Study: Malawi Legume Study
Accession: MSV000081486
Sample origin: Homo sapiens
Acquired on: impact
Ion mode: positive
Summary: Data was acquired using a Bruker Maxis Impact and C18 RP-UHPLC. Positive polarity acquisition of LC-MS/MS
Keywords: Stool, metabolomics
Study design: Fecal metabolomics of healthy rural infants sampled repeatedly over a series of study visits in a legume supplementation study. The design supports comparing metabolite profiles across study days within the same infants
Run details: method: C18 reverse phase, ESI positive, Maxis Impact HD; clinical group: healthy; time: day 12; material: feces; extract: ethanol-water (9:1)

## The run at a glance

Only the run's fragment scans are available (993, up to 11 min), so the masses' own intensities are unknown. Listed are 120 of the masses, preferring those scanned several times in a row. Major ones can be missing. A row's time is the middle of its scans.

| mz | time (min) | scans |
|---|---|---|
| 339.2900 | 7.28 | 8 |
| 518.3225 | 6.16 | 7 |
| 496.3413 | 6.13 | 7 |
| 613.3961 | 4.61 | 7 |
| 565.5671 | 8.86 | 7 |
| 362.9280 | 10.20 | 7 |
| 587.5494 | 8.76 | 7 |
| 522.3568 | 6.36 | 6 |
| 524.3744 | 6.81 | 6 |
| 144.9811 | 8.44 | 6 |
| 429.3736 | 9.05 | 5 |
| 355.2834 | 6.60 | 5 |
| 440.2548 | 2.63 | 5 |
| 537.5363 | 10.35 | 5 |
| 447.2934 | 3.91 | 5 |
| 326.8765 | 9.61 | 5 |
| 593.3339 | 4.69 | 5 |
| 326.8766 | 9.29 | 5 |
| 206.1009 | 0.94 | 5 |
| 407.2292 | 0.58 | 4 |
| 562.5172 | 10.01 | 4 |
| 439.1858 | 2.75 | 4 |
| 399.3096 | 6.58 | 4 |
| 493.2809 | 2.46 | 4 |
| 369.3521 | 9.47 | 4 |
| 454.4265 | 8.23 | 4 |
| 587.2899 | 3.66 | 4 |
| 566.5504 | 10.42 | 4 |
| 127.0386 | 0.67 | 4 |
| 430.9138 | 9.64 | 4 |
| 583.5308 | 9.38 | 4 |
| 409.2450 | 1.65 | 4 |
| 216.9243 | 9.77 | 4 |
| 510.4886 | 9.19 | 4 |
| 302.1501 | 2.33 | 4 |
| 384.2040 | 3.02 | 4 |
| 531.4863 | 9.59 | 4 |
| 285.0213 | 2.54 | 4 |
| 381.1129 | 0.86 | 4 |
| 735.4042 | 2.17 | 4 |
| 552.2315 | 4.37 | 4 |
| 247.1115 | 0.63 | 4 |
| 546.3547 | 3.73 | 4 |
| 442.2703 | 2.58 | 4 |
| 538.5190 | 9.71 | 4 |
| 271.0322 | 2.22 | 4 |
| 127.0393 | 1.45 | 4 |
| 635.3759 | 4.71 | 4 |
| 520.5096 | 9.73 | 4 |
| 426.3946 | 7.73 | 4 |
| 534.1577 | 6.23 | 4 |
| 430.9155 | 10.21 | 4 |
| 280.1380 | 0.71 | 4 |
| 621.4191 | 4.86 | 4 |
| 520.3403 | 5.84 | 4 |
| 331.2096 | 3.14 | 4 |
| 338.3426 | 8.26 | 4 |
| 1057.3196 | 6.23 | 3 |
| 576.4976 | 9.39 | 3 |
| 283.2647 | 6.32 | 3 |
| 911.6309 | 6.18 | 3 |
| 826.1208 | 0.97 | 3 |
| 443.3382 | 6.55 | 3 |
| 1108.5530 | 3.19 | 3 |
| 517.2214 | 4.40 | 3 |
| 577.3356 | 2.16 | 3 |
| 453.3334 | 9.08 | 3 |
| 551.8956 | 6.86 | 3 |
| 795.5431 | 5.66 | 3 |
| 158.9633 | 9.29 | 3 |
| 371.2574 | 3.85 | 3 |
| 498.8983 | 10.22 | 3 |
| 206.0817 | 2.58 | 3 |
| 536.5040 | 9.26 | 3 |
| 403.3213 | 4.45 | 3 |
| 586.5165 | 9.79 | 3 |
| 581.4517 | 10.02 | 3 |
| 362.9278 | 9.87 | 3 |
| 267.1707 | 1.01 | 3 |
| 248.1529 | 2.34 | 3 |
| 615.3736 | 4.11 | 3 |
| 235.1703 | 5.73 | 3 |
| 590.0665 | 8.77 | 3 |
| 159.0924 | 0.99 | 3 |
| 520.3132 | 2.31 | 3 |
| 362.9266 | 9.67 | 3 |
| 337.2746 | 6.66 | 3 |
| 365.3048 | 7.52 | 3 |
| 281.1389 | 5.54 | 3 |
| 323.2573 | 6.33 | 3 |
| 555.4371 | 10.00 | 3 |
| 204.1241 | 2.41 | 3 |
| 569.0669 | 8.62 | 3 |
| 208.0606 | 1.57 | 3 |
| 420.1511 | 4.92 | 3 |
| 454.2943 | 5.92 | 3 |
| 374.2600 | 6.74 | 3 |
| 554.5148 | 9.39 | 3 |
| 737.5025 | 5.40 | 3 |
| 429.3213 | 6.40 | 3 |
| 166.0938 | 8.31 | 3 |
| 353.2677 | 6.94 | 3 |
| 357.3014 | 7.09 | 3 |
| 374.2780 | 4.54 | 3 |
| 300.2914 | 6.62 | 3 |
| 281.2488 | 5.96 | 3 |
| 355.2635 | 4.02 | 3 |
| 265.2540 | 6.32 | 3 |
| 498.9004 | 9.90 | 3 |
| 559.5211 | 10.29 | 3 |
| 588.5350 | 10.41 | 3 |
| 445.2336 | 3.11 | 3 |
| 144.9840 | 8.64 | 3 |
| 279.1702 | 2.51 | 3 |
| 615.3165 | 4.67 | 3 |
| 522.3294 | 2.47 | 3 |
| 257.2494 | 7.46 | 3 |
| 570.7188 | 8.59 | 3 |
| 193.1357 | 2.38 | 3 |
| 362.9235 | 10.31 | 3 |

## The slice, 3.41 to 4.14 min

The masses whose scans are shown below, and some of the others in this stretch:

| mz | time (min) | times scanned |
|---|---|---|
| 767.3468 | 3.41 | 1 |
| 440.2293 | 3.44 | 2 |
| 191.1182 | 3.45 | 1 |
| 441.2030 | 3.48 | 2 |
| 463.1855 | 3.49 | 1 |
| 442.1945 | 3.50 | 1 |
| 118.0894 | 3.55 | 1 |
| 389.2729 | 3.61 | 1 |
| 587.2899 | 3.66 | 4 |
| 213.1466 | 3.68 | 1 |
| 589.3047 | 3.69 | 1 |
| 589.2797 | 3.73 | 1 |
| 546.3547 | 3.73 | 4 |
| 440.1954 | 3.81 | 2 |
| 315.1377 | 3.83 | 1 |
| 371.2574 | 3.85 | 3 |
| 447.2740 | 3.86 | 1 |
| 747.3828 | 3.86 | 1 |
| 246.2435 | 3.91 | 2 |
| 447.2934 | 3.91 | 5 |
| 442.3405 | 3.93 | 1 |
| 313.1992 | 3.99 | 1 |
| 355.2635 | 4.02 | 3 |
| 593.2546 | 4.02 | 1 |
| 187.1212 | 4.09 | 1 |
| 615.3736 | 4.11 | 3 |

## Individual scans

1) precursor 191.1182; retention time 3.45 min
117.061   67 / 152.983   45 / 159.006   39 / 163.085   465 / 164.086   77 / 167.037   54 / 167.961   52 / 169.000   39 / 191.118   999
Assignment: The ion is C11H15N2O+. A better scan would help confirm this.

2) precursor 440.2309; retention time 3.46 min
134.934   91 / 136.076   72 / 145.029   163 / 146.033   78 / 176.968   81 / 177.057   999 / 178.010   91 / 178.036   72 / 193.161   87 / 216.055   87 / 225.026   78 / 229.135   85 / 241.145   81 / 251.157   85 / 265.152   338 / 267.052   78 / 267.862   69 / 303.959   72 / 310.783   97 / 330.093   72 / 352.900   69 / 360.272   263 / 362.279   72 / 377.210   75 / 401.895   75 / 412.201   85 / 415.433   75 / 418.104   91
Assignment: Tentative formulas, best first: C19H38NO8S+ 0.11. Neutral losses: SO3 to 360.272.

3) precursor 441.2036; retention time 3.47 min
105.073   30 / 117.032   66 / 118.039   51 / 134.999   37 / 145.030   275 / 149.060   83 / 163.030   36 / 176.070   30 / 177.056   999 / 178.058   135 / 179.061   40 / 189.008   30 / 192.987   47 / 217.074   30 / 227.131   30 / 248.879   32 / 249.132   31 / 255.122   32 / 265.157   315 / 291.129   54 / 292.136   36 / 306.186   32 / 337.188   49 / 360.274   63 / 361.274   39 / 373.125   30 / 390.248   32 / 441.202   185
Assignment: [M+H]+ of C24H28N2O6, probably Diferuloyl putrescine, COc1cc(C=CC(=O)NCCCCNC(=O)C=Cc2ccc(O)c(OC)c2)ccc1O.
Peak formulas, by exact mass: m/z 441.202 C24H29N2O6+ precursor; m/z 177.056 C10H9O3+ feruloyl acylium; m/z 149.060 C9H9O2+ (piece *C=Cc1ccc(O)c(OC)c1); m/z 145.030 C9H5O2+
Candidates for C24H28N2O6 [M+H]+, with the chance of each: Diferuloyl putrescine, COc1cc(C=CC(=O)NCCCCNC(=O)C=Cc2ccc(O)c(OC)c2)ccc1O 0.79; not listed 0.21

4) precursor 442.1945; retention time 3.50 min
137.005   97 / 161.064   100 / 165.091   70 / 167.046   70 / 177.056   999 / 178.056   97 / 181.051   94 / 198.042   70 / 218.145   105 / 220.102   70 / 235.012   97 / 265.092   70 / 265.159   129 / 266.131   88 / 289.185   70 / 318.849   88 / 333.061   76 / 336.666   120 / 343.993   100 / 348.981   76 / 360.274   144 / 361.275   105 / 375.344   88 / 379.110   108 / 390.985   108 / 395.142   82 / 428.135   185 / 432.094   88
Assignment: C23H28N3O6+; most likely C23H27N3O6 as [M+H]+. No structure assigned. A better scan would help confirm this.
Peak formulas, by exact mass: m/z 265.159 C19H21O+ (loss of C4H7N3O5); m/z 177.056 C10H9O3+; m/z 167.046 C7H7N2O3+; m/z 165.091 C10H13O2+

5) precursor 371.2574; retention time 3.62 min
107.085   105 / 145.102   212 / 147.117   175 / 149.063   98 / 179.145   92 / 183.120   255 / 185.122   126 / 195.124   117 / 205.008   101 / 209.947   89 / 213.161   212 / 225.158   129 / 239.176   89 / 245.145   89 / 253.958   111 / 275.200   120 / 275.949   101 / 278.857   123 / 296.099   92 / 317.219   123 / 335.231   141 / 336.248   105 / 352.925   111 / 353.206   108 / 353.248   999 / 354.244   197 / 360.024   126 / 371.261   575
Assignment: Best ion formula, uncertain: C24H35O3+.

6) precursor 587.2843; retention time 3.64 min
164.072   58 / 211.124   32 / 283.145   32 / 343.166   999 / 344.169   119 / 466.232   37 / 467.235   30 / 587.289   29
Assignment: C33H39N4O6+; most likely C33H38N4O6 as [M+H]+. No structure assigned.
Peak formulas, by exact mass: m/z 587.289 C33H39N4O6+ precursor; m/z 343.166 C19H23N2O4+; m/z 164.072 C9H10NO2+
Candidates for C33H38N4O6 [M+H]+, with the chance of each: C=CC1=C(C)C(Cc2[nH]c(C=C3N=C(CC4NC(=O)C(C)=C4C=C)C(C)=C3CCC(=O)O)c(CCC(=O)O)c2C)NC1=O (in silico) 0.13; not listed 0.87

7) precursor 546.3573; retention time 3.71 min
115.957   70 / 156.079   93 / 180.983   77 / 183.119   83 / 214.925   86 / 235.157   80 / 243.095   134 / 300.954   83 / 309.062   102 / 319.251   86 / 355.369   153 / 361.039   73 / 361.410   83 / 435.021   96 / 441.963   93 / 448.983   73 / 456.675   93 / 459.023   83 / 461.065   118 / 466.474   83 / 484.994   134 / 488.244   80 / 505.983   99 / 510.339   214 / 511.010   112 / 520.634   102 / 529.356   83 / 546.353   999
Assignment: Best ion formula, uncertain: C30H48N3O6+. A better scan would help confirm this.

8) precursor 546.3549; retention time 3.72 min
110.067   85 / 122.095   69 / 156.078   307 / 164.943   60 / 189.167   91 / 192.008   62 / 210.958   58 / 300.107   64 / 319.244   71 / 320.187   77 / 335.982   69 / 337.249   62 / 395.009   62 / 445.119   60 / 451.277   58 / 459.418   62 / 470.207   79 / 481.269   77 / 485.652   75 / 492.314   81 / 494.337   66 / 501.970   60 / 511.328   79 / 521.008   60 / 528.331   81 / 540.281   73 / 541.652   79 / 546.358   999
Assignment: The ion is C30H48N3O6+. A better scan would help confirm this.

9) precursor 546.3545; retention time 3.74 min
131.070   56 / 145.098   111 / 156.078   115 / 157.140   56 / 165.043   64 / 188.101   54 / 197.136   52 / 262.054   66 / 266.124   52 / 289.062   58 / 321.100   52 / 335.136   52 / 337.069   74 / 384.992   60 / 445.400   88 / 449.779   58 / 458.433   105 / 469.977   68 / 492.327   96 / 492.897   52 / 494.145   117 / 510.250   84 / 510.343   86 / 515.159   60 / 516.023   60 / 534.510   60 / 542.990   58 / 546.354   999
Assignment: The ion is C30H48N3O6+. A better scan would help confirm this.

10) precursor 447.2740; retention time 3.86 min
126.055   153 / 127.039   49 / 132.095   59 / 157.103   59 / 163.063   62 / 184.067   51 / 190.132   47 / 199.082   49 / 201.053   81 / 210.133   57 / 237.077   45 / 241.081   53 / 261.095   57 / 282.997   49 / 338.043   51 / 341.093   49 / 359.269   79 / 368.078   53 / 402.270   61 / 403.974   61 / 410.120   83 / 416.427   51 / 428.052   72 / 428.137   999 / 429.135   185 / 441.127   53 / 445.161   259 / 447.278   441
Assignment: Best ion formula, uncertain: C26H39O6+. This ion alone may not settle the call. Much of the strong signal is not assigned to this ion.

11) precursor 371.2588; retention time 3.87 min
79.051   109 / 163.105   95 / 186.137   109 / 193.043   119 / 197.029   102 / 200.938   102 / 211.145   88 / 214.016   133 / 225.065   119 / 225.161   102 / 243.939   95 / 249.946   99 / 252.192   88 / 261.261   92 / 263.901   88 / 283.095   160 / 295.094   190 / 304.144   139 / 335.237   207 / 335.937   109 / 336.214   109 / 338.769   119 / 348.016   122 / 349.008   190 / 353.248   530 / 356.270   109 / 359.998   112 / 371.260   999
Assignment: The ion is C24H35O3+. Much of the strong signal is not assigned to this ion.

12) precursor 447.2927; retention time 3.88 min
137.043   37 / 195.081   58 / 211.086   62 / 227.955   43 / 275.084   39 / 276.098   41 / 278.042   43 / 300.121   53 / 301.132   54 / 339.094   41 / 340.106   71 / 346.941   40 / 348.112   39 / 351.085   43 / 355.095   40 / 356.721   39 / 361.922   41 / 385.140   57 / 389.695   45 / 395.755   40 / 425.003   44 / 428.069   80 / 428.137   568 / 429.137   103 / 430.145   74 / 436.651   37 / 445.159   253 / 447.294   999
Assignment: Best ion formula, uncertain: C21H44NaO8+. This ion alone may not settle the call.

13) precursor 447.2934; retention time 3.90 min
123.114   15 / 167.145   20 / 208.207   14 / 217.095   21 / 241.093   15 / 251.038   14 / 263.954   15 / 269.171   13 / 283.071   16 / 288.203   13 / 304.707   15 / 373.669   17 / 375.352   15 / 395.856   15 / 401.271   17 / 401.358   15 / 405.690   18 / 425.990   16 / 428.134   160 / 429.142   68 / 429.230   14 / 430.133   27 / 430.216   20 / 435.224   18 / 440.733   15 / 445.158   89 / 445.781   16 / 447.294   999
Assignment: Best ion formula, uncertain: C21H44NaO8+. This ion alone may not settle the call.

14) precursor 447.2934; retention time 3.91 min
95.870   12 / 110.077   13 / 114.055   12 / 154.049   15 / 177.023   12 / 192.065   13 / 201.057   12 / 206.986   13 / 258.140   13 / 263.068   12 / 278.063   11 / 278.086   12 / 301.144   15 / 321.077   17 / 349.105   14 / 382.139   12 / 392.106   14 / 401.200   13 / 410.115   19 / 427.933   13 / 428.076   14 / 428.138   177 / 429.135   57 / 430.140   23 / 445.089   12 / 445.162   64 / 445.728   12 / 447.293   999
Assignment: Best ion formula, uncertain: C21H44NaO8+. This ion alone may not settle the call.

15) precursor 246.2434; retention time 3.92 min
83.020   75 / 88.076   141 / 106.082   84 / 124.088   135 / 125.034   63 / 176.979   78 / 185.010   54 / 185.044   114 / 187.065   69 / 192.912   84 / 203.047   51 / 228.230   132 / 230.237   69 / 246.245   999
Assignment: Best ion formula, uncertain: C14H32NO2+.

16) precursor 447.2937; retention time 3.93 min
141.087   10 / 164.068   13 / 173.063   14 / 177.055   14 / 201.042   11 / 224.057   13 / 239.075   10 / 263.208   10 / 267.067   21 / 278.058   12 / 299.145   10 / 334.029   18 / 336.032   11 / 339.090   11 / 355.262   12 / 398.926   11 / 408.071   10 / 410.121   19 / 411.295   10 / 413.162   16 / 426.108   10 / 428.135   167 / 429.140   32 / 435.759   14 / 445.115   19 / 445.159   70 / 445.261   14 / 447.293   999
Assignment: Best ion formula, uncertain: C21H44NaO8+. This ion alone may not settle the call.

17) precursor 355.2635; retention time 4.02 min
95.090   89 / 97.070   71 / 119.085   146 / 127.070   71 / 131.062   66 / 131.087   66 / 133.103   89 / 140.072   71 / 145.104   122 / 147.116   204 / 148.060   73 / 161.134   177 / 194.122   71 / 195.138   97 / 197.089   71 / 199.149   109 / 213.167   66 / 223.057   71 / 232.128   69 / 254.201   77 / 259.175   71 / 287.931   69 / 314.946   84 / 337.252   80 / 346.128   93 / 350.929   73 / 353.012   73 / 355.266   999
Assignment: Best ion formula, uncertain: C24H35O2+.

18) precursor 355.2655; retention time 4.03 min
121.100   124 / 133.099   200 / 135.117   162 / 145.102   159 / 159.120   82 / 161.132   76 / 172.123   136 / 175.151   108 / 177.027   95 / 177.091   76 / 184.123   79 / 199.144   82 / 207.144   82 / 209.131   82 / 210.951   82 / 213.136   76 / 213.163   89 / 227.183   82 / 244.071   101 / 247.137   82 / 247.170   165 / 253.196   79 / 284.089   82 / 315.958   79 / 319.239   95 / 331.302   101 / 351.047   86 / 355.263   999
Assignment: The ion is C24H35O2+. A better scan would help confirm this.

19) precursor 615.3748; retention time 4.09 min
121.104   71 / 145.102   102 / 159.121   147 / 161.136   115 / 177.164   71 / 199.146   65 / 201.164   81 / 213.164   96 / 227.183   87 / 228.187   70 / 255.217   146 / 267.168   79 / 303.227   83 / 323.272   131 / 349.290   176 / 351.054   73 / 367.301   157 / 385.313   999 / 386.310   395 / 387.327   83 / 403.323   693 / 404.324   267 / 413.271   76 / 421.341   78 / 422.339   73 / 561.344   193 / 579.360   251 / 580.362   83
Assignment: C32H55O11+; most likely C32H54O11 as [M+H]+. No structure assigned. A better scan would help confirm this.
Peak formulas, by exact mass: m/z 561.344 C32H49O8+ (loss of 3 H2O); m/z 403.323 C26H43O3+; m/z 387.327 C26H43O2+; m/z 385.313 C26H41O2+; m/z 323.272 C24H35+; m/z 213.164 C16H21+; m/z 201.164 C15H21+; m/z 177.164 C13H21+; m/z 145.102 C11H13+

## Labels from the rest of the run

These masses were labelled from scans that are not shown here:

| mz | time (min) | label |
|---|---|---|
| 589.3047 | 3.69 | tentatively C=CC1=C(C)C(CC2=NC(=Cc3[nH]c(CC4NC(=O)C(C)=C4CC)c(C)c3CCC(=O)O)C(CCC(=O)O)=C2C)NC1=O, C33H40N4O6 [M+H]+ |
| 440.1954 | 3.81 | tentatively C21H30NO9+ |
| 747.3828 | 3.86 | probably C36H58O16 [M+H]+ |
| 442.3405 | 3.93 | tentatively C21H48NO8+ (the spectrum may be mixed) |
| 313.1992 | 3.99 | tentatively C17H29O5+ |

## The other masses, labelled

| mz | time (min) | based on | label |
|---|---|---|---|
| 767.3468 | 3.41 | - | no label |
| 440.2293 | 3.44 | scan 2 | no label |
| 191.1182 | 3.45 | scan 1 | probably C11H15N2O+ |
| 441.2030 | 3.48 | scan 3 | likely Diferuloyl putrescine, C24H28N2O6 [M+H]+ |
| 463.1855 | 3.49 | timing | probably [M+Na]+ of the molecule that gives 441.2030 (likely Diferuloyl putrescine) |
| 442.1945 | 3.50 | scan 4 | probably C23H27N3O6 [M+H]+ |
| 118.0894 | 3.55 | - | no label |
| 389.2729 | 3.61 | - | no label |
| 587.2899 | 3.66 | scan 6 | probably C33H38N4O6 [M+H]+ |
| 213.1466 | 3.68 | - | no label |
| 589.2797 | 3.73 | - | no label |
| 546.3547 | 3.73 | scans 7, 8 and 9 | tentatively C30H48N3O6+ |
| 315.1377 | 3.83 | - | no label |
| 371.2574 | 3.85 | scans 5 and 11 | tentatively C24H35O3+ |
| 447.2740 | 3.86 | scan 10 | tentatively C26H39O6+ (the spectrum may be mixed) |
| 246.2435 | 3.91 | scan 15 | tentatively C14H32NO2+ |
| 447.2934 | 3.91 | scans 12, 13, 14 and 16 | tentatively C21H44NaO8+ |
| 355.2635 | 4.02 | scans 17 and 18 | tentatively C24H35O2+ |
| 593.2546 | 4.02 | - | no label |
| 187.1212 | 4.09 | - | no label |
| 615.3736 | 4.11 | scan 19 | probably C32H54O11 [M+H]+ |

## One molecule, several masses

- At 3.48 min, 2 masses probably come from one molecule, likely Diferuloyl putrescine (C24H28N2O6): 441.2030 [M+H]+ and 463.1855 [M+Na]+.